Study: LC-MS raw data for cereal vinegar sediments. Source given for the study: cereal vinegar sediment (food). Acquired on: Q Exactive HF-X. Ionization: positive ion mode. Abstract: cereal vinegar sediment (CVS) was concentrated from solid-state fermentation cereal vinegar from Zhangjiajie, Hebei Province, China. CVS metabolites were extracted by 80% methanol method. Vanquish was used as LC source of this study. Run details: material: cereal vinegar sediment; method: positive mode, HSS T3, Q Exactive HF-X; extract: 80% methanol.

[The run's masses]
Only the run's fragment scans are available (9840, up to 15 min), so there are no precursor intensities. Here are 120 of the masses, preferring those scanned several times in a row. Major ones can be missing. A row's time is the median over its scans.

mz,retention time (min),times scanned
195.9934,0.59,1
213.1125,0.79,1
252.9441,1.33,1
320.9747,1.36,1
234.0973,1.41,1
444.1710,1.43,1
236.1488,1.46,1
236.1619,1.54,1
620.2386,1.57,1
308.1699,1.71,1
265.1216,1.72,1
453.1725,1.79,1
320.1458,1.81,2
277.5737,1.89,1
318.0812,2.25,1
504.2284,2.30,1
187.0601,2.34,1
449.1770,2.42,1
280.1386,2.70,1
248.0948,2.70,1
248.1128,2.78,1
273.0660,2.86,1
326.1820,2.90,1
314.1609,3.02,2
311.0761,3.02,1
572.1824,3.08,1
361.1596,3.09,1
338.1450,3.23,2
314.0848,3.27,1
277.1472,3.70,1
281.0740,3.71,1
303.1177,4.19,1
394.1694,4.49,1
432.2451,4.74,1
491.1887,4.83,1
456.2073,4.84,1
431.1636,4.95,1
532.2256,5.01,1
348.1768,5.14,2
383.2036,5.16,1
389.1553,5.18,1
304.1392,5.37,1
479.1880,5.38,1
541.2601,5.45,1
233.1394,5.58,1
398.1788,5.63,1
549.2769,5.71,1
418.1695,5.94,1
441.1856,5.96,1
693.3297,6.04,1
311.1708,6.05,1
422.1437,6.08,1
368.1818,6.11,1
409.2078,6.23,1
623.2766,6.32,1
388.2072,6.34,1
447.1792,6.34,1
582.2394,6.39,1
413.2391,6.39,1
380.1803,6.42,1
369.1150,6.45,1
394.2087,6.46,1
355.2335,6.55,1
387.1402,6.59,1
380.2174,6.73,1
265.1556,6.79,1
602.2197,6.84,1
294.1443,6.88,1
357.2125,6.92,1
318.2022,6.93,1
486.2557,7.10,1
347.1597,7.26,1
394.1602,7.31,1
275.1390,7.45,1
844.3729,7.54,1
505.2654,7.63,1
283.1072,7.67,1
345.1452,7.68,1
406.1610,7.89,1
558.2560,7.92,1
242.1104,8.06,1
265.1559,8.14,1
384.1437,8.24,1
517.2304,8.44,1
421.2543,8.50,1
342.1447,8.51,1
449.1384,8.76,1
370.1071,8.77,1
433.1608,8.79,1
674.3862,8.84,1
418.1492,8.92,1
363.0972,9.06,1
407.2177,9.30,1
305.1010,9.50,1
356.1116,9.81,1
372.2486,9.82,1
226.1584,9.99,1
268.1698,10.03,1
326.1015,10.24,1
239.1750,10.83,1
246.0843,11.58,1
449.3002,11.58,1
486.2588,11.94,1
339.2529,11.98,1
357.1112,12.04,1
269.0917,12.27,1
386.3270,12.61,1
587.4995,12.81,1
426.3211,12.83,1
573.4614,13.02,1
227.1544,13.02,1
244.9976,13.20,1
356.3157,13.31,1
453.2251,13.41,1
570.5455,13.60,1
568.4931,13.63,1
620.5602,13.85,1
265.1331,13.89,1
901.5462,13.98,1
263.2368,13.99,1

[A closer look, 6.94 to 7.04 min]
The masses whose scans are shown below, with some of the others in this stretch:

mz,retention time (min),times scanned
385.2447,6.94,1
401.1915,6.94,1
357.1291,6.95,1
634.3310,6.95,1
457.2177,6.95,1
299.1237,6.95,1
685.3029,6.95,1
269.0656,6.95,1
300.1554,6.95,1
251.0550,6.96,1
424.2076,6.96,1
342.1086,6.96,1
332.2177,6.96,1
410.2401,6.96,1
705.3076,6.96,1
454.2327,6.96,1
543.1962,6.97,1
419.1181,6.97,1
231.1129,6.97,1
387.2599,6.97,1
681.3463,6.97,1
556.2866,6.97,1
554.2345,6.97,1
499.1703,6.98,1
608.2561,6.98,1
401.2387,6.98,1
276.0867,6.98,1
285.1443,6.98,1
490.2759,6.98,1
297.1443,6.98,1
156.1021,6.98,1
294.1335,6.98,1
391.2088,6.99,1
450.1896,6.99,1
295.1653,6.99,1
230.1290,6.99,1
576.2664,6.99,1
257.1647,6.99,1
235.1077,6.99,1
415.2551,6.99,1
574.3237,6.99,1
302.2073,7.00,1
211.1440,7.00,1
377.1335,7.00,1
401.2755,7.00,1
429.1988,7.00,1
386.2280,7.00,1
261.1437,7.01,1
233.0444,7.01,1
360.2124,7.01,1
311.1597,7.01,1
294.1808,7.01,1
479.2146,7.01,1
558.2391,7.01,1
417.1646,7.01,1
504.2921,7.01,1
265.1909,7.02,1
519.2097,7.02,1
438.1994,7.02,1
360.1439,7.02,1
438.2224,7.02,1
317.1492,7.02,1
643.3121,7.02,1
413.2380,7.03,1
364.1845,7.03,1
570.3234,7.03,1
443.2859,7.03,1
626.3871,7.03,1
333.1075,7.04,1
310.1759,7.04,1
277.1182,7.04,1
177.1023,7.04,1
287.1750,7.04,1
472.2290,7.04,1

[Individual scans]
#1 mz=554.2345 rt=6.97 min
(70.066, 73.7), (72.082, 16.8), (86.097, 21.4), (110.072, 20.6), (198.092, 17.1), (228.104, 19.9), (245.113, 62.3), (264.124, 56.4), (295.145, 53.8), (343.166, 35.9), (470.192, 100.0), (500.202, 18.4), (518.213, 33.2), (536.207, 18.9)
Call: C25H36N3O11+; most likely C25H35N3O11 as [M+H]+. No structure assigned. Confidence 0.97.
Assigned peaks:
  70.066 C4H8N+
  72.082 C4H10N+
  86.097 C5H12N+
  110.072 C5H8N3+
  198.092 C13H12NO+
  228.104 C14H14NO2+
  264.124 C14H18NO4+
  295.145 C18H19N2O2+
  343.166 C19H23N2O4+
  470.192 C21H30N2O10+•
  500.202 C22H32N2O11+•

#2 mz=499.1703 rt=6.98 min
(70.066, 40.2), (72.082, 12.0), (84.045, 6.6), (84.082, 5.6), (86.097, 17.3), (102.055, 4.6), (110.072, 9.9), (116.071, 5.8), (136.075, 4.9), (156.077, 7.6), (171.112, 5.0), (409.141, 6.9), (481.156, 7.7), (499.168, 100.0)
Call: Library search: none. Formula: undetermined. Small ions: 156.077 C6H10N3O2+, 116.071 C5H10NO2+, 110.072 C5H8N3+, 86.097 C5H12N+, 84.082 C5H10N+, 72.082 C4H10N+, 70.066 C4H8N+. Commonly read as 110.072 (histidine immonium), 86.097 (leucine or isoleucine immonium), 70.066 (proline immonium), though other structures fit.

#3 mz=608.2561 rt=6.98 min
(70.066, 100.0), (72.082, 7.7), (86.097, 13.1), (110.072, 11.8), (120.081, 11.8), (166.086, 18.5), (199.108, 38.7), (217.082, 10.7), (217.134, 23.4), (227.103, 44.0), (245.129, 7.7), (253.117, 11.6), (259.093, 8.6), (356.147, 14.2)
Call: C27H38N5O11+; most likely C27H37N5O11 as [M+H]+. No structure assigned. Confidence 0.98.
Assigned peaks:
  70.066 C4H8N+
  72.082 C4H10N+
  86.097 C5H12N+
  110.072 C5H8N3+
  120.081 C8H10N+
  166.086 C9H12NO2+
  199.108 C9H15N2O3+
  217.082 C6H11N5O4+•
  217.134 C13H17N2O+
  227.103 C10H15N2O4+
  259.093 C10H15N2O6+
  356.147 C15H22N3O7+

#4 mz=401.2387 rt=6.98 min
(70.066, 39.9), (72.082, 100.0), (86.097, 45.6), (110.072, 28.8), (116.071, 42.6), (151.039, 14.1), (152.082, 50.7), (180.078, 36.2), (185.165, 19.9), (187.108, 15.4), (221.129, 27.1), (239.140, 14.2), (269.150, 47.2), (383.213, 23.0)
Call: C18H33N4O6+; most likely C18H32N4O6 as [M+H]+. No structure assigned. Confidence 0.97.
Assigned peaks:
  70.066 C4H8N+
  72.082 C4H10N+
  86.097 C5H12N+
  110.072 C5H8N3+
  116.071 C5H10NO2+
  151.039 C8H7O3+
  152.082 C7H10N3O+
  180.078 C8H10N3O2+
  185.165 C10H21N2O+
  187.108 C8H15N2O3+
  221.129 C12H17N2O2+
  239.140 C12H19N2O3+
  269.150 C13H21N2O4+

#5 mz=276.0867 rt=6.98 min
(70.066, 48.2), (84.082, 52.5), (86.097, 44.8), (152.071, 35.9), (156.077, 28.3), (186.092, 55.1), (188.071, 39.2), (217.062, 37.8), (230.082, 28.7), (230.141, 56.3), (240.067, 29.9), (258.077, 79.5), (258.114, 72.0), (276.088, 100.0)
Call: Tentative composition C14H14NO5+. Confidence 0.82.
Assigned peaks:
  70.066 C4H8N+
  152.071 C8H10NO2+
  186.092 C12H12NO+
  188.071 C11H10NO2+
  230.082 C13H12NO3+
  240.067 C14H10NO3+
  258.077 C14H12NO4+
  276.088 C14H14NO5+ precursor

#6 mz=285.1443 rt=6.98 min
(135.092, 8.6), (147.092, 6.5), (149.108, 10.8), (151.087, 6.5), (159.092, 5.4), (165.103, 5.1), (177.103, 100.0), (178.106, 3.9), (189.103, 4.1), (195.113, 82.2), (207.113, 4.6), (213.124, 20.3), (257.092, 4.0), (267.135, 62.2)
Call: C13H21N2O5+; most likely C13H20N2O5 as [M+H]+. No structure assigned. Confidence 0.98.
Assigned peaks:
  135.092 C8H11N2+
  147.092 C9H11N2+
  149.108 C9H13N2+
  151.087 C8H11N2O+
  159.092 C10H11N2+
  165.103 C9H13N2O+
  177.103 C10H13N2O+
  189.103 C11H13N2O+
  195.113 C10H15N2O2+
  207.113 C11H15N2O2+
  213.124 C10H17N2O3+
  267.135 C13H19N2O4+

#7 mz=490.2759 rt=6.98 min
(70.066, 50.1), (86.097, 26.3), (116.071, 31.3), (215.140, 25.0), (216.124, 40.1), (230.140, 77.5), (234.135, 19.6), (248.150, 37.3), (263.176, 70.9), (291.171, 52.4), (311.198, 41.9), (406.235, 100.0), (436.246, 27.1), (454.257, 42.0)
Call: C22H40N3O9+; most likely C22H39N3O9 as [M+H]+. No structure assigned. Confidence 0.97.
Assigned peaks:
  70.066 C4H8N+
  86.097 C5H12N+
  116.071 C5H10NO2+
  215.140 C10H19N2O3+
  216.124 C10H18NO4+
  230.140 C11H20NO4+
  234.135 C10H20NO5+
  248.150 C11H22NO5+
  263.176 C15H23N2O2+
  311.198 C16H27N2O4+
  406.235 C21H32N3O5+
  436.246 C22H34N3O6+
  454.257 C22H36N3O7+

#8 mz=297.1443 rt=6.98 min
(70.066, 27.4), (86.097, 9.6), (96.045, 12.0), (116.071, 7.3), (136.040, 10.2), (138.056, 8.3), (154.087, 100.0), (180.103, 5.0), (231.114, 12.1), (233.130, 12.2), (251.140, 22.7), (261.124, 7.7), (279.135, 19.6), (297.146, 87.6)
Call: C14H21N2O5+; most likely C14H20N2O5 as [M+H]+. No structure assigned. Confidence 0.72.
Assigned peaks:
  70.066 C4H8N+
  86.097 C5H12N+
  96.045 C5H6NO+
  116.071 C5H10NO2+
  136.040 C7H6NO2+
  138.056 C7H8NO2+
  154.087 C8H12NO2+
  180.103 C10H14NO2+
  231.114 C13H15N2O2+
  233.130 C13H17N2O2+
  251.140 C13H19N2O3+
  261.124 C14H17N2O3+
  279.135 C14H19N2O4+
  297.146 C14H21N2O5+ precursor

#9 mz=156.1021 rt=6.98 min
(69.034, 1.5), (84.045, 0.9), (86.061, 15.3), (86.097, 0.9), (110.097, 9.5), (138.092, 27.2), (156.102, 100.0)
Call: Ion formula C8H14NO2+; adduct and structure open. Confidence 1.00.
Assigned peaks:
  69.034 C4H5O+
  86.061 C4H8NO+
  110.097 C7H12N+
  138.092 C8H12NO+
  156.102 C8H14NO2+ precursor

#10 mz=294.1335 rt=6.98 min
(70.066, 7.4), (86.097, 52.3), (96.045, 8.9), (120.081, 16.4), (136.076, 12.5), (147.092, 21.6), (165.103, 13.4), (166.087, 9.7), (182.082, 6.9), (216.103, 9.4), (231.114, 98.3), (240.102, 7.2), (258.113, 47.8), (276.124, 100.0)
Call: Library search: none. Formula: undetermined. Neutral losses: H2O to 276.124, 2 H2O to 258.113. Small ions: 165.103 C9H13N2O+, 147.092 C9H11N2+, 136.076 C8H10NO+, 120.081 C8H10N+, 96.045 C5H6NO+, 86.097 C5H12N+, 70.066 C4H8N+. Commonly read as 120.081 (phenylalanine immonium), 86.097 (leucine or isoleucine immonium), though other structures fit.

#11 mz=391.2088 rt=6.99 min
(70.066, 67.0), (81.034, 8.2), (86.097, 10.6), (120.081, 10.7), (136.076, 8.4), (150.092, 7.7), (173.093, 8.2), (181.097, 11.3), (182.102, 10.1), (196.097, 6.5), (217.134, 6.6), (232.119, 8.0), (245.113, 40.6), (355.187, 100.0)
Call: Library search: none. Formula: undetermined. Small ions: 173.093 C7H13N2O3+, 150.092 C9H12NO+, 136.076 C8H10NO+, 120.081 C8H10N+, 86.097 C5H12N+, 81.034 C5H5O+, 70.066 C4H8N+. Commonly read as 70.066 (proline immonium), though other structures fit.

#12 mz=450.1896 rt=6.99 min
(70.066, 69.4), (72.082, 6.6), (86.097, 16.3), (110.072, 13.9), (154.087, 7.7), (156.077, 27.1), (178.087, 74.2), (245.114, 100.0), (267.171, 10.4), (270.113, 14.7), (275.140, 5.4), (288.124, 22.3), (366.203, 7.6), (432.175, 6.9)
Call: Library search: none. Candidate ion formulas, none certain: C18H32N3O8S+, score 0.35. Small ions: 156.077 C6H10N3O2+, 154.087 C8H12NO2+, 110.072 C5H8N3+, 86.097 C5H12N+, 72.082 C4H10N+, 70.066 C4H8N+. Commonly read as 86.097 (leucine or isoleucine immonium), 70.066 (proline immonium), though other structures fit.

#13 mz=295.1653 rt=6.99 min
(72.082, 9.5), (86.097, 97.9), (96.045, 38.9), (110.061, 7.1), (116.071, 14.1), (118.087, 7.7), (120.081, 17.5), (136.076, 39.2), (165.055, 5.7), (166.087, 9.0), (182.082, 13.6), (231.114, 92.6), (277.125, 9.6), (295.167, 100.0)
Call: Tentative composition C15H23N2O4+. Confidence 0.89.
Assigned peaks:
  72.082 C4H10N+
  86.097 C5H12N+
  96.045 C5H6NO+
  110.061 C6H8NO+
  116.071 C5H10NO2+
  118.087 C5H12NO2+
  120.081 C8H10N+
  136.076 C8H10NO+
  165.055 C9H9O3+
  166.087 C9H12NO2+
  182.082 C9H12NO3+
  231.114 C13H15N2O2+
  295.167 C15H23N2O4+ precursor

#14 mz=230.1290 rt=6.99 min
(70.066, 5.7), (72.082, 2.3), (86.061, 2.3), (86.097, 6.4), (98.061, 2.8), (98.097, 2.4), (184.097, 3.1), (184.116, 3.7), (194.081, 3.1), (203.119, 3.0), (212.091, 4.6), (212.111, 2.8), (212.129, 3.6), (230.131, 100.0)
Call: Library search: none. Formula: undetermined. Neutral losses: HCN to 203.119. Small ions: 98.061 C5H8NO+, 86.097 C5H12N+, 86.061 C4H8NO+, 72.082 C4H10N+, 70.066 C4H8N+. Commonly read as 86.097 (leucine or isoleucine immonium), 70.066 (proline immonium), though other structures fit.

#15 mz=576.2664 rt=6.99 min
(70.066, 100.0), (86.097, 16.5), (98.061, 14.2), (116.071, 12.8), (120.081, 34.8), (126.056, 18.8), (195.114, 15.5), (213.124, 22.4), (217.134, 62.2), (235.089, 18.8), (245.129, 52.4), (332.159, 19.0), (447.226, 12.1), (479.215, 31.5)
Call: C27H38N5O9+; most likely C27H37N5O9 as [M+H]+. No structure assigned. Confidence 1.00. Likely class: Polypeptides.
Assigned peaks:
  70.066 C4H8N+
  86.097 C5H12N+
  98.061 C5H8NO+
  116.071 C5H10NO2+
  120.081 C8H10N+
  126.056 C6H8NO2+
  195.114 C10H15N2O2+
  213.124 C10H17N2O3+
  217.134 C13H17N2O+
  245.129 C14H17N2O2+
  332.159 C14H24N2O7+•
  447.226 C22H31N4O6+
  479.215 C22H31N4O8+

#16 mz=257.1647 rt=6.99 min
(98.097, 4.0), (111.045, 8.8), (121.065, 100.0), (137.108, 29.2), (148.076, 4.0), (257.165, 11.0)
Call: Ion formula C16H21N2O+; adduct and structure open. Confidence 1.00.
Assigned peaks:
  98.097 C6H12N+
  121.065 C8H9O+
  137.108 C8H13N2+
  148.076 C9H10NO+
  257.165 C16H21N2O+ precursor

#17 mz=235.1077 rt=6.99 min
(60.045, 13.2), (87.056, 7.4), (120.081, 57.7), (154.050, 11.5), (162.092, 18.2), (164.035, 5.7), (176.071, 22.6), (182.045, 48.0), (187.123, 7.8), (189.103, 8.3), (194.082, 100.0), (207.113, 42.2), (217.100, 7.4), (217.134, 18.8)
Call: Ion formula C12H15N2O3+; adduct and structure open. Confidence 1.00.
Assigned peaks:
  60.045 C2H6NO+
  87.056 C3H7N2O+
  120.081 C8H10N+
  154.050 C7H8NO3+
  162.092 C10H12NO+
  164.035 C8H6NO3+
  176.071 C10H10NO2+
  189.103 C11H13N2O+
  194.082 C10H12NO3+
  207.113 C11H15N2O2+

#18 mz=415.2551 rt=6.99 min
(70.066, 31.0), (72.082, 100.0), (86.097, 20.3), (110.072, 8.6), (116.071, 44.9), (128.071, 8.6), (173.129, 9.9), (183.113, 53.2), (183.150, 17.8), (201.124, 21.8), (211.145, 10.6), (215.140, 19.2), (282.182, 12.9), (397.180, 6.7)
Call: C19H35N4O6+; most likely C19H34N4O6 as [M+H]+. No structure assigned. Confidence 0.99.
Assigned peaks:
  70.066 C4H8N+
  72.082 C4H10N+
  86.097 C5H12N+
  110.072 C5H8N3+
  116.071 C5H10NO2+
  128.071 C6H10NO2+
  173.129 C8H17N2O2+
  183.113 C9H15N2O2+
  183.150 C10H19N2O+
  201.124 C9H17N2O3+
  211.145 C11H19N2O2+
  215.140 C10H19N2O3+
  282.182 C14H24N3O3+

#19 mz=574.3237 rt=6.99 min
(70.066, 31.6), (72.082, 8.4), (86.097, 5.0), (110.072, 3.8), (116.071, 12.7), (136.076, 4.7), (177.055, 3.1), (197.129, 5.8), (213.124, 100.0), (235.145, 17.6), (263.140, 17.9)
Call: Ion formula C29H44N5O7+; adduct and structure open. Confidence 0.99.
Assigned peaks:
  70.066 C4H8N+
  72.082 C4H10N+
  86.097 C5H12N+
  116.071 C5H10NO2+
  136.076 C8H10NO+
  197.129 C10H17N2O2+
  213.124 C10H17N2O3+
  235.145 C13H19N2O2+
  263.140 C14H19N2O3+

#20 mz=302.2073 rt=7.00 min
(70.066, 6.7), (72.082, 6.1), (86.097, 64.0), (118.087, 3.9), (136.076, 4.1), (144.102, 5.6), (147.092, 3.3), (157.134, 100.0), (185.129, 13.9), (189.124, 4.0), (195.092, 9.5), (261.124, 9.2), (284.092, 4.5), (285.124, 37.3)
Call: Tentatively Ala-Ile-Val, CCC(C)C(NC(=O)C(C)N)C(=O)NC(C(=O)O)C(C)C or a related isomer (C14H27N3O4, [M+H]+). Confidence 0.55.
Assigned peaks:
  70.066 C4H8N+
  72.082 C4H10N+
  86.097 C5H12N+
  136.076 C8H10NO+
  144.102 C7H14NO2+
  157.134 C8H17N2O+
  185.129 C9H17N2O2+

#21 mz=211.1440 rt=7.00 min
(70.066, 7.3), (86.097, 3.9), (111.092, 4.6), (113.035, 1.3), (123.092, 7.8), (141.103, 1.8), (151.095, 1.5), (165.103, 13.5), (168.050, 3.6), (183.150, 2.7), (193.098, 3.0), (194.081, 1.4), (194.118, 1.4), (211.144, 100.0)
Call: C11H19N2O2+; most likely C11H18N2O2 as [M+H]+. No structure assigned. Confidence 0.78.
Assigned peaks:
  70.066 C4H8N+
  86.097 C5H12N+
  111.092 C6H11N2+
  113.035 C4H5N2O2+
  123.092 C7H11N2+
  141.103 C7H13N2O+
  165.103 C9H13N2O+
  183.150 C10H19N2O+
  194.118 C11H16NO2+
  211.144 C11H19N2O2+ precursor

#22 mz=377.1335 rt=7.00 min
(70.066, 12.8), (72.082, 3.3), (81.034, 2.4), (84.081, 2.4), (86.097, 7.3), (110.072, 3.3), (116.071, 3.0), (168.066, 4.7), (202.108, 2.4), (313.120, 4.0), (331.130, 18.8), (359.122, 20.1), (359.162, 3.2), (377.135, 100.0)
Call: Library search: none. Formula: undetermined. Neutral losses: CH2O2 to 331.130, CH2O2 + H2O to 313.120. Small ions: 168.066 C8H10NO3+, 116.071 C5H10NO2+, 110.072 C5H8N3+, 86.097 C5H12N+, 84.081 C5H10N+, 81.034 C5H5O+, 70.066 C4H8N+. Commonly read as 110.072 (histidine immonium), 86.097 (leucine or isoleucine immonium), 70.066 (proline immonium), though other structures fit.

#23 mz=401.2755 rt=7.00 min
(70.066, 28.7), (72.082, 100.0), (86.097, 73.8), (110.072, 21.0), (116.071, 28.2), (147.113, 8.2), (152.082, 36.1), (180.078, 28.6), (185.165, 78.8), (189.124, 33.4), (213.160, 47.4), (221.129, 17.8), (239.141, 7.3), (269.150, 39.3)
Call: C19H37N4O5+; most likely C19H36N4O5 as [M+H]+. No structure assigned. Confidence 0.92.
Assigned peaks:
  70.066 C4H8N+
  72.082 C4H10N+
  86.097 C5H12N+
  110.072 C5H8N3+
  116.071 C5H10NO2+
  147.113 C6H15N2O2+
  152.082 C7H10N3O+
  180.078 C8H10N3O2+
  185.165 C10H21N2O+
  189.124 C8H17N2O3+
  213.160 C11H21N2O2+
  239.141 C12H19N2O3+
  269.150 C13H21N2O4+

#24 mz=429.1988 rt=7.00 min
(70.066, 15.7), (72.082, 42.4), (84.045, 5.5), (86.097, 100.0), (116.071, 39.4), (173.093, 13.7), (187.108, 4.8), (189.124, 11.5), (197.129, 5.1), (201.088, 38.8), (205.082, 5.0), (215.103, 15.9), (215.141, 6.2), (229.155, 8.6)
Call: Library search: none. Formula: undetermined. Small ions: 173.093 C7H13N2O3+, 116.071 C5H10NO2+, 86.097 C5H12N+, 84.045 C4H6NO+, 72.082 C4H10N+, 70.066 C4H8N+. Commonly read as 86.097 (leucine or isoleucine immonium), 70.066 (proline immonium), though other structures fit.

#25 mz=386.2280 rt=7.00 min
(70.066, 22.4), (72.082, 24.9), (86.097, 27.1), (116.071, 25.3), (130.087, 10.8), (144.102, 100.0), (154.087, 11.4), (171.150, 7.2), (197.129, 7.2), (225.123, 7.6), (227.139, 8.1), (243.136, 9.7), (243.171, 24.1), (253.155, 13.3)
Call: C18H32N3O6+; most likely C18H31N3O6 as [M+H]+. No structure assigned. Confidence 0.98.
Assigned peaks:
  70.066 C4H8N+
  72.082 C4H10N+
  86.097 C5H12N+
  116.071 C5H10NO2+
  130.087 C6H12NO2+
  144.102 C7H14NO2+
  154.087 C8H12NO2+
  171.150 C9H19N2O+
  197.129 C10H17N2O2+
  227.139 C11H19N2O3+
  243.136 C11H19N2O4+
  243.171 C12H23N2O3+
  253.155 C13H21N2O3+

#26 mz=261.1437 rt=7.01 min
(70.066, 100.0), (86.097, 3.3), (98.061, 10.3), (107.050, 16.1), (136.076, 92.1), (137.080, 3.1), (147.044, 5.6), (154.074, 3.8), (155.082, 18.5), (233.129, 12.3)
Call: Tentatively gamma-Glutamylleucine, CC(C)CC(NC(=O)CCC(N)C(=O)O)C(=O)O or a related isomer (C11H20N2O5, [M+H]+). Confidence 0.58. Likely class: Carboxylic acids and derivatives. A better scan would help confirm this.
Possible structures for C11H20N2O5 [M+H]+ (probability):
  gamma-Glutamylleucine, CC(C)CC(NC(=O)CCC(N)C(=O)O)C(=O)O: 18%
  gamma-Glu-Ile, CCC(C)C(NC(=O)CCC(N)C(=O)O)C(=O)O: 4%
  other: 78%
Assigned peaks:
  70.066 C4H8N+
  98.061 C5H8NO+
  107.050 C7H7O+
  136.076 C8H10NO+
  147.044 C9H7O2+
  155.082 C7H11N2O2+

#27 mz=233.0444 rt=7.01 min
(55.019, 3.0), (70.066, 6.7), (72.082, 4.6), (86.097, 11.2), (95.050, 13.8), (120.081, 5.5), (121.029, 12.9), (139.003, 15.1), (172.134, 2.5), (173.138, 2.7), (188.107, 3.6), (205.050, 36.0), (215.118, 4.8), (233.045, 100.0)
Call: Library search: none. Formula: undetermined. Neutral losses: CO to 205.050. Small ions: 95.050 C6H7O+, 72.082 C4H10N+, 70.066 C4H8N+. Commonly read as 70.066 (proline immonium), though other structures fit.

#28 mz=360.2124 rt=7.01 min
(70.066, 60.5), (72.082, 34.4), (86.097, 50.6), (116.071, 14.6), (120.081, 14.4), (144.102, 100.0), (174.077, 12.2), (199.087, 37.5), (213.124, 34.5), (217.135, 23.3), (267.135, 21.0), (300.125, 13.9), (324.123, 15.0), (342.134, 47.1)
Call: Tentative composition C16H30N3O6+. Another ion of the same compound would help confirm this. Confidence 0.64.
Assigned peaks:
  70.066 C4H8N+
  72.082 C4H10N+
  86.097 C5H12N+
  116.071 C5H10NO2+
  120.081 C8H10N+
  144.102 C7H14NO2+
  174.077 C7H12NO4+
  213.124 C10H17N2O3+
  217.135 C13H17N2O+
  267.135 C13H19N2O4+

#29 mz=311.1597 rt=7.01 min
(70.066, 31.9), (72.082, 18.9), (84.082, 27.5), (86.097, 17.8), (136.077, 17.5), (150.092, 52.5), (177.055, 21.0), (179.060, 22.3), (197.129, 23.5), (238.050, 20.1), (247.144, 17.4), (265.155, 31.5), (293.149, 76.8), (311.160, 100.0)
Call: Tentative composition C15H23N2O5+. Confidence 0.81.
Assigned peaks:
  70.066 C4H8N+
  72.082 C4H10N+
  84.082 C5H10N+
  86.097 C5H12N+
  136.077 C8H10NO+
  150.092 C9H12NO+
  177.055 C10H9O3+
  179.060 C12H7N2+
  197.129 C10H17N2O2+
  247.144 C14H19N2O2+
  265.155 C14H21N2O3+
  311.160 C15H23N2O5+ precursor

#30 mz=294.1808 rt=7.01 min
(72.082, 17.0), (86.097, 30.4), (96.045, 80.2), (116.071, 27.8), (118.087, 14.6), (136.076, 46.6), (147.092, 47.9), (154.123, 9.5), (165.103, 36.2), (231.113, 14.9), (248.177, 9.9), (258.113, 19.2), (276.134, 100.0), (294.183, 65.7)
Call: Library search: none. Formula: undetermined. Small ions: 165.103 C9H13N2O+, 154.123 C9H16NO+, 147.092 C9H11N2+, 136.076 C8H10NO+, 118.087 C5H12NO2+, 116.071 C5H10NO2+, 96.045 C5H6NO+, 86.097 C5H12N+, 72.082 C4H10N+. Commonly read as 136.076 (tyrosine immonium), 86.097 (leucine or isoleucine immonium), though other structures fit.

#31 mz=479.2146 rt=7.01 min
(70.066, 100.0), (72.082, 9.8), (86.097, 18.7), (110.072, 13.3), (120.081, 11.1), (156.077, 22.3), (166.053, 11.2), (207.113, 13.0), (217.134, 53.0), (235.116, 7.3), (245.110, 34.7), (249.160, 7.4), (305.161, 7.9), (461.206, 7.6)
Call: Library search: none. Formula: undetermined. Small ions: 156.077 C6H10N3O2+, 120.081 C8H10N+, 110.072 C5H8N3+, 86.097 C5H12N+, 70.066 C4H8N+. Commonly read as 86.097 (leucine or isoleucine immonium), 70.066 (proline immonium), though other structures fit.

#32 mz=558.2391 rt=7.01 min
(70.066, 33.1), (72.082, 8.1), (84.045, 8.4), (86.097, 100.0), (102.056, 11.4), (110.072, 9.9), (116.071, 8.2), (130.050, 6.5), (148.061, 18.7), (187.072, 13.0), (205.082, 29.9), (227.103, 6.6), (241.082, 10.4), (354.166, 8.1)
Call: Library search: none. Formula: undetermined. Small ions: 148.061 C5H10NO4+, 130.050 C5H8NO3+, 116.071 C5H10NO2+, 110.072 C5H8N3+, 102.056 C4H8NO2+, 86.097 C5H12N+, 84.045 C4H6NO+, 72.082 C4H10N+, 70.066 C4H8N+. Commonly read as 86.097 (leucine or isoleucine immonium), 70.066 (proline immonium), though other structures fit.

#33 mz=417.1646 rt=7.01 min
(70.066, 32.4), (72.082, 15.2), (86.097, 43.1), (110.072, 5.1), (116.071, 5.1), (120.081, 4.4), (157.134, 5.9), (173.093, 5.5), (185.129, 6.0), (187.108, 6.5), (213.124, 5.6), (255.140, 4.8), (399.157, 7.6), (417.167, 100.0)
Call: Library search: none. Candidate ion formulas, none certain: C21H25N2O7+, score 0.63. If right, neutral C21H24N2O7, [M+H]+. If C21H25N2O7+: assigned product ions: 399.157 C21H23N2O6+, 213.124 C10H17N2O3+, 187.108 C8H15N2O3+, 185.129 C9H17N2O2+, 173.093 C7H13N2O3+, 157.134 C8H17N2O+, 120.081 C8H10N+, 116.071 C5H10NO2+, 86.097 C5H12N+, 72.082 C4H10N+, 70.066 C4H8N+. Neutral losses: H2O to 399.157.

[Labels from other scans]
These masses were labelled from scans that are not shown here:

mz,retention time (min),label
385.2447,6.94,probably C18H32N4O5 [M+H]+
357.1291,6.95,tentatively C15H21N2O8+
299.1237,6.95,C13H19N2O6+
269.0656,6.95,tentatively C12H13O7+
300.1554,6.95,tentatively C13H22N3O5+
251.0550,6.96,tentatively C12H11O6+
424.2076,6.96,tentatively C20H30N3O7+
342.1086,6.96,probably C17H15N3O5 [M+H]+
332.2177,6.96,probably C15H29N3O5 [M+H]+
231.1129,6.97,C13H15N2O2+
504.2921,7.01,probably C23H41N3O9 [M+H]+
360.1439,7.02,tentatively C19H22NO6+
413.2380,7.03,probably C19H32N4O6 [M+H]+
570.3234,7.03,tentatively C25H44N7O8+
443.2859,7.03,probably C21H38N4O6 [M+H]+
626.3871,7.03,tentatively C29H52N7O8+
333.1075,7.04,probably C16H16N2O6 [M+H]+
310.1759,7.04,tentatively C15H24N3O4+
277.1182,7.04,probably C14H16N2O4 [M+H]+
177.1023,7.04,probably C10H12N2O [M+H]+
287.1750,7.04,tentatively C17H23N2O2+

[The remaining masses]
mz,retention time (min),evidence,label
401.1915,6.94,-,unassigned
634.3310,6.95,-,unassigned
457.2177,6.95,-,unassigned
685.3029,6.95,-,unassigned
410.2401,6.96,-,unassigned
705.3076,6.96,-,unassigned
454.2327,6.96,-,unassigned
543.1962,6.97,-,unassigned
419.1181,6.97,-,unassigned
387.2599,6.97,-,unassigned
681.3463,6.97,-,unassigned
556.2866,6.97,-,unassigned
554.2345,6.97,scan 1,probably C25H35N3O11 [M+H]+
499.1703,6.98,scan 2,unassigned
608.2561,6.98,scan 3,probably C27H37N5O11 [M+H]+
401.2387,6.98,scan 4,probably C18H32N4O6 [M+H]+
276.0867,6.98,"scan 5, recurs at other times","tentatively C14H14NO5+ (perhaps background, or a peak's tail)"
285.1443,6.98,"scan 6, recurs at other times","probably C13H20N2O5 [M+H]+ (perhaps background, or a peak's tail)"
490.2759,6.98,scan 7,probably C22H39N3O9 [M+H]+
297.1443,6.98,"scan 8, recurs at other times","probably C14H20N2O5 [M+H]+ (perhaps background, or a peak's tail)"
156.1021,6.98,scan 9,C8H14NO2+
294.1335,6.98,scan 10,unassigned
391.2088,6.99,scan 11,unassigned
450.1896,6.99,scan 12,unassigned
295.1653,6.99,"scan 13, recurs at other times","tentatively C15H23N2O4+ (perhaps background, or a peak's tail)"
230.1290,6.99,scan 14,unassigned
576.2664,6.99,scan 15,probably C27H37N5O9 [M+H]+
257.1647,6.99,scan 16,C16H21N2O+
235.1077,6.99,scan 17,C12H15N2O3+
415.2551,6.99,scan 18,probably C19H34N4O6 [M+H]+
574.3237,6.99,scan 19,C29H44N5O7+
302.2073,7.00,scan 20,"tentatively Ala-Ile-Val or an isomer, C14H27N3O4 [M+H]+"
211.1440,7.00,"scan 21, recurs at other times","probably C11H18N2O2 [M+H]+ (perhaps background, or a peak's tail)"
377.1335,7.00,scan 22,unassigned
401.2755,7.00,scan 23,probably C19H36N4O5 [M+H]+
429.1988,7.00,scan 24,unassigned
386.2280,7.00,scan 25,probably C18H31N3O6 [M+H]+
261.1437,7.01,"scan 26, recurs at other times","tentatively gamma-Glutamylleucine or an isomer, C11H20N2O5 [M+H]+ (perhaps background, or a peak's tail)"
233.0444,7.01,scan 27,unassigned
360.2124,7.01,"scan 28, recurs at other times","tentatively C16H30N3O6+ (perhaps background, or a peak's tail)"
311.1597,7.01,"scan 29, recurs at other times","tentatively C15H23N2O5+ (perhaps background, or a peak's tail)"
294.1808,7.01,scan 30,unassigned
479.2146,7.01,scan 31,unassigned
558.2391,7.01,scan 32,unassigned
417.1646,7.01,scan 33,unassigned
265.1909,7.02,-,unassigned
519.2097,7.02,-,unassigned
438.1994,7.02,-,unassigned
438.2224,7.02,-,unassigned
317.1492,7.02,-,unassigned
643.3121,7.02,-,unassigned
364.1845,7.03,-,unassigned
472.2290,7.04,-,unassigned